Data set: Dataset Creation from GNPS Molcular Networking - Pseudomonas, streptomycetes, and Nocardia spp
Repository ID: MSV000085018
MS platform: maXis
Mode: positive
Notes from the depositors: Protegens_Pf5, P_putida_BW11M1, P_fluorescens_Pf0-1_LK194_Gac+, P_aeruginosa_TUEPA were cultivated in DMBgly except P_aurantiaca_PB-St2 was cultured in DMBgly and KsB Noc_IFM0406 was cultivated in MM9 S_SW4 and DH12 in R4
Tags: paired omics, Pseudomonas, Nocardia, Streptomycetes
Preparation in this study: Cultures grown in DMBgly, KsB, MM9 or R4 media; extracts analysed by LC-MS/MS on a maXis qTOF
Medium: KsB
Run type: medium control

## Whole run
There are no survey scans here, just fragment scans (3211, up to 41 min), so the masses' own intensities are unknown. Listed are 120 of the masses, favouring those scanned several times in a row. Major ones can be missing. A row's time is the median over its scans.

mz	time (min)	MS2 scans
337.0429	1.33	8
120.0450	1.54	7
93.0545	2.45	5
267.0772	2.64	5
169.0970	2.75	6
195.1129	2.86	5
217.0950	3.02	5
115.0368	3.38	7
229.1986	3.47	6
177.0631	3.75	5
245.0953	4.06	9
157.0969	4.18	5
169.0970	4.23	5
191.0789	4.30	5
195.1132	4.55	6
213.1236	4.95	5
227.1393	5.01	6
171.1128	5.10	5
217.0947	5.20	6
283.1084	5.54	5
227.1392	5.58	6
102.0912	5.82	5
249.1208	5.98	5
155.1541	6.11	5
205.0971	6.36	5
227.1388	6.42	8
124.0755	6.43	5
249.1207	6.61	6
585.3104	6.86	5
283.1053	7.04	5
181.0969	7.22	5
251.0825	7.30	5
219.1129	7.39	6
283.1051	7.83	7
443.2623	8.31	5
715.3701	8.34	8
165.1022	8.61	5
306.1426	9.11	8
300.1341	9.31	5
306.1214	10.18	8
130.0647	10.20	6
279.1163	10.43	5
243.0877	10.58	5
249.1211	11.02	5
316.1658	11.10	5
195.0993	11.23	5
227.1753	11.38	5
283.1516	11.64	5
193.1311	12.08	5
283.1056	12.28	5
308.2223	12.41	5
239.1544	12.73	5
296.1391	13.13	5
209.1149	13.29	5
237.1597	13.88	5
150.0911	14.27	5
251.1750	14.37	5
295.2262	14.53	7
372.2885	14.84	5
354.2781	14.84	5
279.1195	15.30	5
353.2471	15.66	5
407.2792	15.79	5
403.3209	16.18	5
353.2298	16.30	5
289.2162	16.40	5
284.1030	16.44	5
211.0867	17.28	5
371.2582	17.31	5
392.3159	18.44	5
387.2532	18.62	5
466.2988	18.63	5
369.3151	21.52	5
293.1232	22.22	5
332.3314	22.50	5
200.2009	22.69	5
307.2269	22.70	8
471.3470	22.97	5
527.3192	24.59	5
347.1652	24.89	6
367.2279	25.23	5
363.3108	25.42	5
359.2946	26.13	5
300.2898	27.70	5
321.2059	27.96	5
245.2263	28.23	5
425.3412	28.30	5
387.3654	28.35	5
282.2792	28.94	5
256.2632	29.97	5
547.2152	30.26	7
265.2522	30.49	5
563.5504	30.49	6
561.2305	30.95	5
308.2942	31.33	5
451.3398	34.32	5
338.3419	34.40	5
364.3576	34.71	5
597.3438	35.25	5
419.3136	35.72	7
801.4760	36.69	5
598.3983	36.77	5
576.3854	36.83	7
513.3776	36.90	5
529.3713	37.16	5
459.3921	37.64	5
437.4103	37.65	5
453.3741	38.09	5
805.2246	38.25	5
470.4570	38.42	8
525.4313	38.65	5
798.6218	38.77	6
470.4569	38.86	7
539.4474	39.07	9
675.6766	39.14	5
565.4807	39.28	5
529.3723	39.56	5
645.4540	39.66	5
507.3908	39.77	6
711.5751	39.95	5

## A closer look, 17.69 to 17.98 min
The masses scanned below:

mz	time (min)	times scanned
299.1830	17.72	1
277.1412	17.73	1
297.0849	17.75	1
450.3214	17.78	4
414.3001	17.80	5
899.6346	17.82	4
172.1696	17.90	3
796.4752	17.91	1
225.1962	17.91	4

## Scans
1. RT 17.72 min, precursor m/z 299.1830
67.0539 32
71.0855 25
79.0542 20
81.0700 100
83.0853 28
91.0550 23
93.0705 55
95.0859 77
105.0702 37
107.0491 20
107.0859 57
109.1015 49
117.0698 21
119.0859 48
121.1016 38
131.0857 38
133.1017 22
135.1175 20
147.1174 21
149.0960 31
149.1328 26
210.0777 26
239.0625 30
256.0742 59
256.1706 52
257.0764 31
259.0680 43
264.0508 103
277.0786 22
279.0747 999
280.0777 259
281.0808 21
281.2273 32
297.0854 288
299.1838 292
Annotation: By mass alone: 107.0859 C8H11+, 95.0859 C7H11+, 93.0705 C7H9+, 81.0700 C6H9+.

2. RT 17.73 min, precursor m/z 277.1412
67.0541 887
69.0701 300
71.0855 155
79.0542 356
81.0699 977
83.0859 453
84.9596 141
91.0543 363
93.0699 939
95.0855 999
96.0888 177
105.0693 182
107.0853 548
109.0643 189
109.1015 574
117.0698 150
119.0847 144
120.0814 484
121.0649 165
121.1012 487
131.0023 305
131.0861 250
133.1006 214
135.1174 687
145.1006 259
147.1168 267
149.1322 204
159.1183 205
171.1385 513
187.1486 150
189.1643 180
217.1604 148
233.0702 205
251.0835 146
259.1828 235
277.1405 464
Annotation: By mass alone: 171.1385 C10H19O2+, 149.1322 C11H17+, 147.1168 C11H15+, 135.1174 C10H15+, 121.1012 C9H13+, 121.0649 C8H9O+, 120.0814 C8H10N+, 109.1015 C8H13+, 107.0853 C8H11+, 95.0855 C7H11+, 93.0699 C7H9+, 91.0543 C7H7+, 83.0859 C6H11+, 81.0699 C6H9+, 79.0542 C6H7+, 71.0855 C5H11+, 69.0701 C5H9+, 67.0541 C5H7+.

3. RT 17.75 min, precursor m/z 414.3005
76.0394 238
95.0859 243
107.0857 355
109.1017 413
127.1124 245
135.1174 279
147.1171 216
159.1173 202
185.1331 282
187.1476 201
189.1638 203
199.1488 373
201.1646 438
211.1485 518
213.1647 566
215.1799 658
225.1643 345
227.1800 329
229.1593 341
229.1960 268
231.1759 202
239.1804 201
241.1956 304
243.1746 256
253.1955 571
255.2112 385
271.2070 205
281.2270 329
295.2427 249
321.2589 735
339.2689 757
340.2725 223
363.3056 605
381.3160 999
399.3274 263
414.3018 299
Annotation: Best ion formula, uncertain: C26H40NO3+. Possibly formed in the source.
Peak assignments:
  414.3018 precursor
  339.2689 C24H35O+ (C2H5NO2 lost)
  321.2589 C24H33+ (C2H7NO3 lost)
  295.2427 C22H31+
  281.2270 C21H29+
  271.2070 C19H27O+
  255.2112 C19H27+
  253.1955 C19H25+
  243.1746 C17H23O+
  241.1956 C18H25+
  239.1804 C18H23+
  231.1759 C16H23O+
  229.1960 C17H25+
  229.1593 C16H21O+
  227.1800 C17H23+
  225.1643 C17H21+
  215.1799 C16H23+
  213.1647 C16H21+
  211.1485 C16H19+
  201.1646 C15H21+
  199.1488 C15H19+
  189.1638 C14H21+
  187.1476 C14H19+
  185.1331 C14H17+
  159.1173 C12H15+
  147.1171 C11H15+
  135.1174 C10H15+
  127.1124 C8H15O+
  109.1017 C8H13+
  107.0857 C8H11+
  95.0859 C7H11+
  76.0394 C2H6NO2+

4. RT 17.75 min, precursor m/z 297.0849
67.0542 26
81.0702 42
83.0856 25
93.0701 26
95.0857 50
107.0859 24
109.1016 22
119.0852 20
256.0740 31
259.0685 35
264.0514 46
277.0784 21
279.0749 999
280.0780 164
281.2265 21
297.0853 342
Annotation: Tentative: Flunixin (C14H11F3N2O2, [M+H]+), Cc1c(Nc2ncccc2C(=O)O)cccc1C(F)(F)F, or a close isomer. (Benzene and substituted derivatives).
Peak assignments:
  297.0853 precursor
  279.0749 C14H10F3N2O+ (H2O lost)
  277.0784 C14H11F2N2O2+ (HF lost)

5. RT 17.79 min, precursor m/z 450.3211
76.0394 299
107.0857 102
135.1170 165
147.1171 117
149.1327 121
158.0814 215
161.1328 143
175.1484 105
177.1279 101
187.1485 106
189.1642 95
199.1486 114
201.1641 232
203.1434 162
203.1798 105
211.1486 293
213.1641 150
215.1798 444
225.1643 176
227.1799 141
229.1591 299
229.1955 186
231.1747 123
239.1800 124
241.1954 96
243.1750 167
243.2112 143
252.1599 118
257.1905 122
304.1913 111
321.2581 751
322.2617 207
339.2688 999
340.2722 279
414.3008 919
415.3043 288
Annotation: Ion formula C26H44NO5+; adduct and structure open. Class: Steroids and steroid derivatives. Possibly formed in the source.
Peak assignments:
  414.3008 C26H40NO3+ (2 H2O lost)
  339.2688 C24H35O+
  321.2581 C24H33+
  304.1913 C18H26NO3+
  257.1905 C18H25O+
  252.1599 C14H22NO3+
  243.2112 C18H27+
  243.1750 C17H23O+
  241.1954 C18H25+
  239.1800 C18H23+
  231.1747 C16H23O+
  229.1955 C17H25+
  229.1591 C16H21O+
  227.1799 C17H23+
  225.1643 C17H21+
  215.1798 C16H23+
  213.1641 C16H21+
  211.1486 C16H19+
  203.1798 C15H23+
  203.1434 C14H19O+
  201.1641 C15H21+
  199.1486 C15H19+
  189.1642 C14H21+
  187.1485 C14H19+
  177.1279 C12H17O+
  175.1484 C13H19+
  161.1328 C12H17+
  158.0814 C7H12NO3+
  149.1327 C11H17+
  147.1171 C11H15+
  135.1170 C10H15+
  107.0857 C8H11+
  76.0394 C2H6NO2+

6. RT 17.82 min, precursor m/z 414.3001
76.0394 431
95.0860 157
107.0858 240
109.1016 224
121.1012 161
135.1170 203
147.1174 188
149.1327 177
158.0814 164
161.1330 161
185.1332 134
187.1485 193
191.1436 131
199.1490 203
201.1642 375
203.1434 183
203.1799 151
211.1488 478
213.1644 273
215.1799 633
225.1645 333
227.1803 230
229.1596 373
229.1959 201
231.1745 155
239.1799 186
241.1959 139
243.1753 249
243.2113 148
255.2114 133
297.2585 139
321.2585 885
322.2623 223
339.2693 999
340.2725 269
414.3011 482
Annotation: Ion formula C26H40NO3+; adduct and structure open. Class: Steroids and steroid derivatives. Possibly formed in the source.
Peak assignments:
  414.3011 precursor
  339.2693 C24H35O+ (C2H5NO2 lost)
  321.2585 C24H33+ (C2H7NO3 lost)
  297.2585 C22H33+
  255.2114 C19H27+
  243.2113 C18H27+
  243.1753 C17H23O+
  241.1959 C18H25+
  239.1799 C18H23+
  231.1745 C16H23O+
  229.1959 C17H25+
  229.1596 C16H21O+
  227.1803 C17H23+
  225.1645 C17H21+
  215.1799 C16H23+
  213.1644 C16H21+
  211.1488 C16H19+
  203.1799 C15H23+
  203.1434 C14H19O+
  201.1642 C15H21+
  199.1490 C15H19+
  191.1436 C13H19O+
  187.1485 C14H19+
  185.1332 C14H17+
  161.1330 C12H17+
  158.0814 C7H12NO3+
  149.1327 C11H17+
  147.1174 C11H15+
  135.1170 C10H15+
  121.1012 C9H13+
  109.1016 C8H13+
  107.0858 C8H11+
  95.0860 C7H11+
  76.0394 C2H6NO2+

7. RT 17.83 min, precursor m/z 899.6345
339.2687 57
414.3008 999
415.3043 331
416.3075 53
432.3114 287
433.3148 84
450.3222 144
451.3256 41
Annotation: Ion formula C52H87N2O10+; adduct and structure open. Class: Steroids and steroid derivatives.
Peak assignments:
  450.3222 C26H44NO5+
  432.3114 C26H42NO4+
  414.3008 C26H40NO3+
  339.2687 C24H35O+

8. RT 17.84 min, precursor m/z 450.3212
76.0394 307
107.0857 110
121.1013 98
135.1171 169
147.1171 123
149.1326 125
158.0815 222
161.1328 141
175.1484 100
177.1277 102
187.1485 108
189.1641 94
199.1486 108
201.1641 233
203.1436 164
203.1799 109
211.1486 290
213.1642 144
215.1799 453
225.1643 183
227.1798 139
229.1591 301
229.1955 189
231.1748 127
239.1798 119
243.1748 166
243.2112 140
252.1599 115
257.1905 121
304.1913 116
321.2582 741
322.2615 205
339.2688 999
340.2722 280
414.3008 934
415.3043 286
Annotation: Ion formula C26H44NO5+; adduct and structure open. Class: Steroids and steroid derivatives. Possibly formed in the source.
Peak assignments:
  414.3008 C26H40NO3+ (2 H2O lost)
  339.2688 C24H35O+
  321.2582 C24H33+
  304.1913 C18H26NO3+
  257.1905 C18H25O+
  252.1599 C14H22NO3+
  243.2112 C18H27+
  243.1748 C17H23O+
  239.1798 C18H23+
  231.1748 C16H23O+
  229.1955 C17H25+
  229.1591 C16H21O+
  227.1798 C17H23+
  225.1643 C17H21+
  215.1799 C16H23+
  213.1642 C16H21+
  211.1486 C16H19+
  203.1799 C15H23+
  203.1436 C14H19O+
  201.1641 C15H21+
  199.1486 C15H19+
  189.1641 C14H21+
  187.1485 C14H19+
  177.1277 C12H17O+
  175.1484 C13H19+
  161.1328 C12H17+
  158.0815 C7H12NO3+
  149.1326 C11H17+
  147.1171 C11H15+
  135.1171 C10H15+
  121.1013 C9H13+
  107.0857 C8H11+
  76.0394 C2H6NO2+

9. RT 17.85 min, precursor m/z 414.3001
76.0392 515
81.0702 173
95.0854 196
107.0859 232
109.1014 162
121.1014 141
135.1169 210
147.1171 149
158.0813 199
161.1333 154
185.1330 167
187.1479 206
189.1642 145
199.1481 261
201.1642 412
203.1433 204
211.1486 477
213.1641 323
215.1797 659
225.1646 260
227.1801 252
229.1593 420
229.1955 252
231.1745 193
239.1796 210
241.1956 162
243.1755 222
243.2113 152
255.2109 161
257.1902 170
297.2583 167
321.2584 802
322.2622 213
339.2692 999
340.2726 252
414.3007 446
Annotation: Ion formula C26H40NO3+; adduct and structure open. Class: Steroids and steroid derivatives. Possibly formed in the source.
Peak assignments:
  414.3007 precursor
  339.2692 C24H35O+ (C2H5NO2 lost)
  321.2584 C24H33+ (C2H7NO3 lost)
  297.2583 C22H33+
  257.1902 C18H25O+
  255.2109 C19H27+
  243.2113 C18H27+
  243.1755 C17H23O+
  241.1956 C18H25+
  239.1796 C18H23+
  231.1745 C16H23O+
  229.1955 C17H25+
  229.1593 C16H21O+
  227.1801 C17H23+
  225.1646 C17H21+
  215.1797 C16H23+
  213.1641 C16H21+
  211.1486 C16H19+
  203.1433 C14H19O+
  201.1642 C15H21+
  199.1481 C15H19+
  189.1642 C14H21+
  187.1479 C14H19+
  185.1330 C14H17+
  161.1333 C12H17+
  158.0813 C7H12NO3+
  147.1171 C11H15+
  135.1169 C10H15+
  121.1014 C9H13+
  109.1014 C8H13+
  107.0859 C8H11+
  95.0854 C7H11+
  81.0702 C6H9+
  76.0392 C2H6NO2+

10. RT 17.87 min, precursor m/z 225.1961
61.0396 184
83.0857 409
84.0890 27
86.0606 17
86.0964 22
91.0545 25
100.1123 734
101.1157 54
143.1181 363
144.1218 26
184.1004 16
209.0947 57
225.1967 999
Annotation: Dicyclohexylurea, O=C(NC1CCCCC1)NC1CCCCC1; C13H24N2O, [M+H]+. No standard was run. Class: Organic carbonic acids and derivatives.
Peak assignments:
  225.1967 precursor
  143.1181 C7H15N2O+ (*NC(=O)NC1CCCCC1)
  100.1123 C6H14N+ (*NC1CCCCC1)
  83.0857 C6H11+ (*C1CCCCC1)
Possible structures for C13H24N2O [M+H]+ (probability):
  Dicyclohexylurea, O=C(NC1CCCCC1)NC1CCCCC1, p=97%
  other, p=3%

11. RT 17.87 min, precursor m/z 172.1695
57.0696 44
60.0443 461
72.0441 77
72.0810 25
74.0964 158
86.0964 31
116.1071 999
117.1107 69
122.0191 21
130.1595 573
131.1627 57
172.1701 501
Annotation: [M+H]+ of C10H21NO, probably N,N-Dibutylacetamide, CCCCN(CCCC)C(C)=O.
Peak assignments:
  172.1701 precursor
  130.1595 C8H20N+ (C2H2O lost)
  116.1071 C6H14NO+ (*N(CCCC)C(C)=O)
  74.0964 C4H12N+ (C6H10O lost)
  72.0441 C3H6NO+
  60.0443 C2H6NO+
  57.0696 C4H9+ (*CCCC)
Possible structures for C10H21NO [M+H]+ (probability):
  N,N-Dibutylacetamide, CCCCN(CCCC)C(C)=O, p=70%
  other, p=30%

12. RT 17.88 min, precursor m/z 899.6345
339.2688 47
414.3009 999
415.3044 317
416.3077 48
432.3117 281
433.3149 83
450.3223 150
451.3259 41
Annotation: Ion formula C52H87N2O10+; adduct and structure open. Class: Steroids and steroid derivatives.
Peak assignments:
  450.3223 C26H44NO5+
  432.3117 C26H42NO4+
  414.3009 C26H40NO3+
  339.2688 C24H35O+

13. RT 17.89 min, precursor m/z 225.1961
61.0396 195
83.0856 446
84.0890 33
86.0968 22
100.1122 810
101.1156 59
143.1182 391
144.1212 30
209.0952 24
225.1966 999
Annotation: Dicyclohexylurea, O=C(NC1CCCCC1)NC1CCCCC1; C13H24N2O, [M+H]+. No standard was run. Class: Organic carbonic acids and derivatives.
Peak assignments:
  225.1966 precursor
  143.1182 C7H15N2O+ (*NC(=O)NC1CCCCC1)
  100.1122 C6H14N+ (*NC1CCCCC1)
  83.0856 C6H11+ (*C1CCCCC1)
Possible structures for C13H24N2O [M+H]+ (probability):
  Dicyclohexylurea, O=C(NC1CCCCC1)NC1CCCCC1, p=98%
  other, p=2%

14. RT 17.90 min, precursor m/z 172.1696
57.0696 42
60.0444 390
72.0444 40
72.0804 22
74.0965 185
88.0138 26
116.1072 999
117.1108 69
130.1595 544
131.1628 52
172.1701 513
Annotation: [M+H]+ of C10H21NO, probably N,N-Dibutylacetamide, CCCCN(CCCC)C(C)=O.
Peak assignments:
  172.1701 precursor
  130.1595 C8H20N+ (C2H2O lost)
  116.1072 C6H14NO+ (*N(CCCC)C(C)=O)
  74.0965 C4H12N+ (C6H10O lost)
  60.0444 C2H6NO+
  57.0696 C4H9+ (*CCCC)
Possible structures for C10H21NO [M+H]+ (probability):
  N,N-Dibutylacetamide, CCCCN(CCCC)C(C)=O, p=71%
  other, p=29%

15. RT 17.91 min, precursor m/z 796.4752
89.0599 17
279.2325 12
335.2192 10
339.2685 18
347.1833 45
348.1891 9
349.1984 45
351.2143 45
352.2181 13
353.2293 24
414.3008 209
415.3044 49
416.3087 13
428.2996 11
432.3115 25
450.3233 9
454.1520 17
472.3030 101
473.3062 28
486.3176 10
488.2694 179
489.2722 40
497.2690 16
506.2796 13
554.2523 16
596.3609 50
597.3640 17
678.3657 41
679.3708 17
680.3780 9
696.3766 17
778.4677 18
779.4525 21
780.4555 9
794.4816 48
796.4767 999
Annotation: Neutral losses: NH3 to 779.4525. By mass alone: 89.0599 C4H9O2+.

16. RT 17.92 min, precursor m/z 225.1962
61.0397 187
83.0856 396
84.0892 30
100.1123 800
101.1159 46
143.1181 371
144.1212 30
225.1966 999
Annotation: Dicyclohexylurea, O=C(NC1CCCCC1)NC1CCCCC1; C13H24N2O, [M+H]+. No standard was run. Class: Organic carbonic acids and derivatives.
Peak assignments:
  225.1966 precursor
  143.1181 C7H15N2O+ (*NC(=O)NC1CCCCC1)
  100.1123 C6H14N+ (*NC1CCCCC1)
  83.0856 C6H11+ (*C1CCCCC1)
Possible structures for C13H24N2O [M+H]+ (probability):
  Dicyclohexylurea, O=C(NC1CCCCC1)NC1CCCCC1, p=97%
  other, p=3%

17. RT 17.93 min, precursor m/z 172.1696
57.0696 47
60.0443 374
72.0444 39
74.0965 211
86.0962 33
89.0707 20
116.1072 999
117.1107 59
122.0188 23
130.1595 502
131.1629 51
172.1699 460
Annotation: [M+H]+ of C10H21NO, probably N,N-Dibutylacetamide, CCCCN(CCCC)C(C)=O.
Peak assignments:
  172.1699 precursor
  130.1595 C8H20N+ (C2H2O lost)
  116.1072 C6H14NO+ (*N(CCCC)C(C)=O)
  74.0965 C4H12N+ (C6H10O lost)
  60.0443 C2H6NO+
  57.0696 C4H9+ (*CCCC)
Possible structures for C10H21NO [M+H]+ (probability):
  N,N-Dibutylacetamide, CCCCN(CCCC)C(C)=O, p=70%
  other, p=30%

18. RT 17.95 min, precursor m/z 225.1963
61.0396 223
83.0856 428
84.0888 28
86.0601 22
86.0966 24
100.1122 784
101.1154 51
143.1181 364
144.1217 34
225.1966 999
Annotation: Dicyclohexylurea, O=C(NC1CCCCC1)NC1CCCCC1; C13H24N2O, [M+H]+. No standard was run. Class: Organic carbonic acids and derivatives.
Peak assignments:
  225.1966 precursor
  143.1181 C7H15N2O+ (*NC(=O)NC1CCCCC1)
  100.1122 C6H14N+ (*NC1CCCCC1)
  83.0856 C6H11+ (*C1CCCCC1)
Possible structures for C13H24N2O [M+H]+ (probability):
  Dicyclohexylurea, O=C(NC1CCCCC1)NC1CCCCC1, p=98%
  other, p=2%

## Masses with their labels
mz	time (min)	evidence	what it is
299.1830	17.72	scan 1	unknown
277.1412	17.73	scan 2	unknown
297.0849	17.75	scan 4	tentatively Flunixin or an isomer, C14H11F3N2O2 [M+H]+
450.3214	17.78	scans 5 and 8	C26H44NO5+
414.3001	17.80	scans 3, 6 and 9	tentatively C26H40NO3+
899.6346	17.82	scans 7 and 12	C52H87N2O10+
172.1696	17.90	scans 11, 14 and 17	likely N,N-Dibutylacetamide, C10H21NO [M+H]+, usually a lab contaminant
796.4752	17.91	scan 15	unknown
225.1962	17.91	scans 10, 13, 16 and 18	Dicyclohexylurea, C13H24N2O [M+H]+, usually a lab contaminant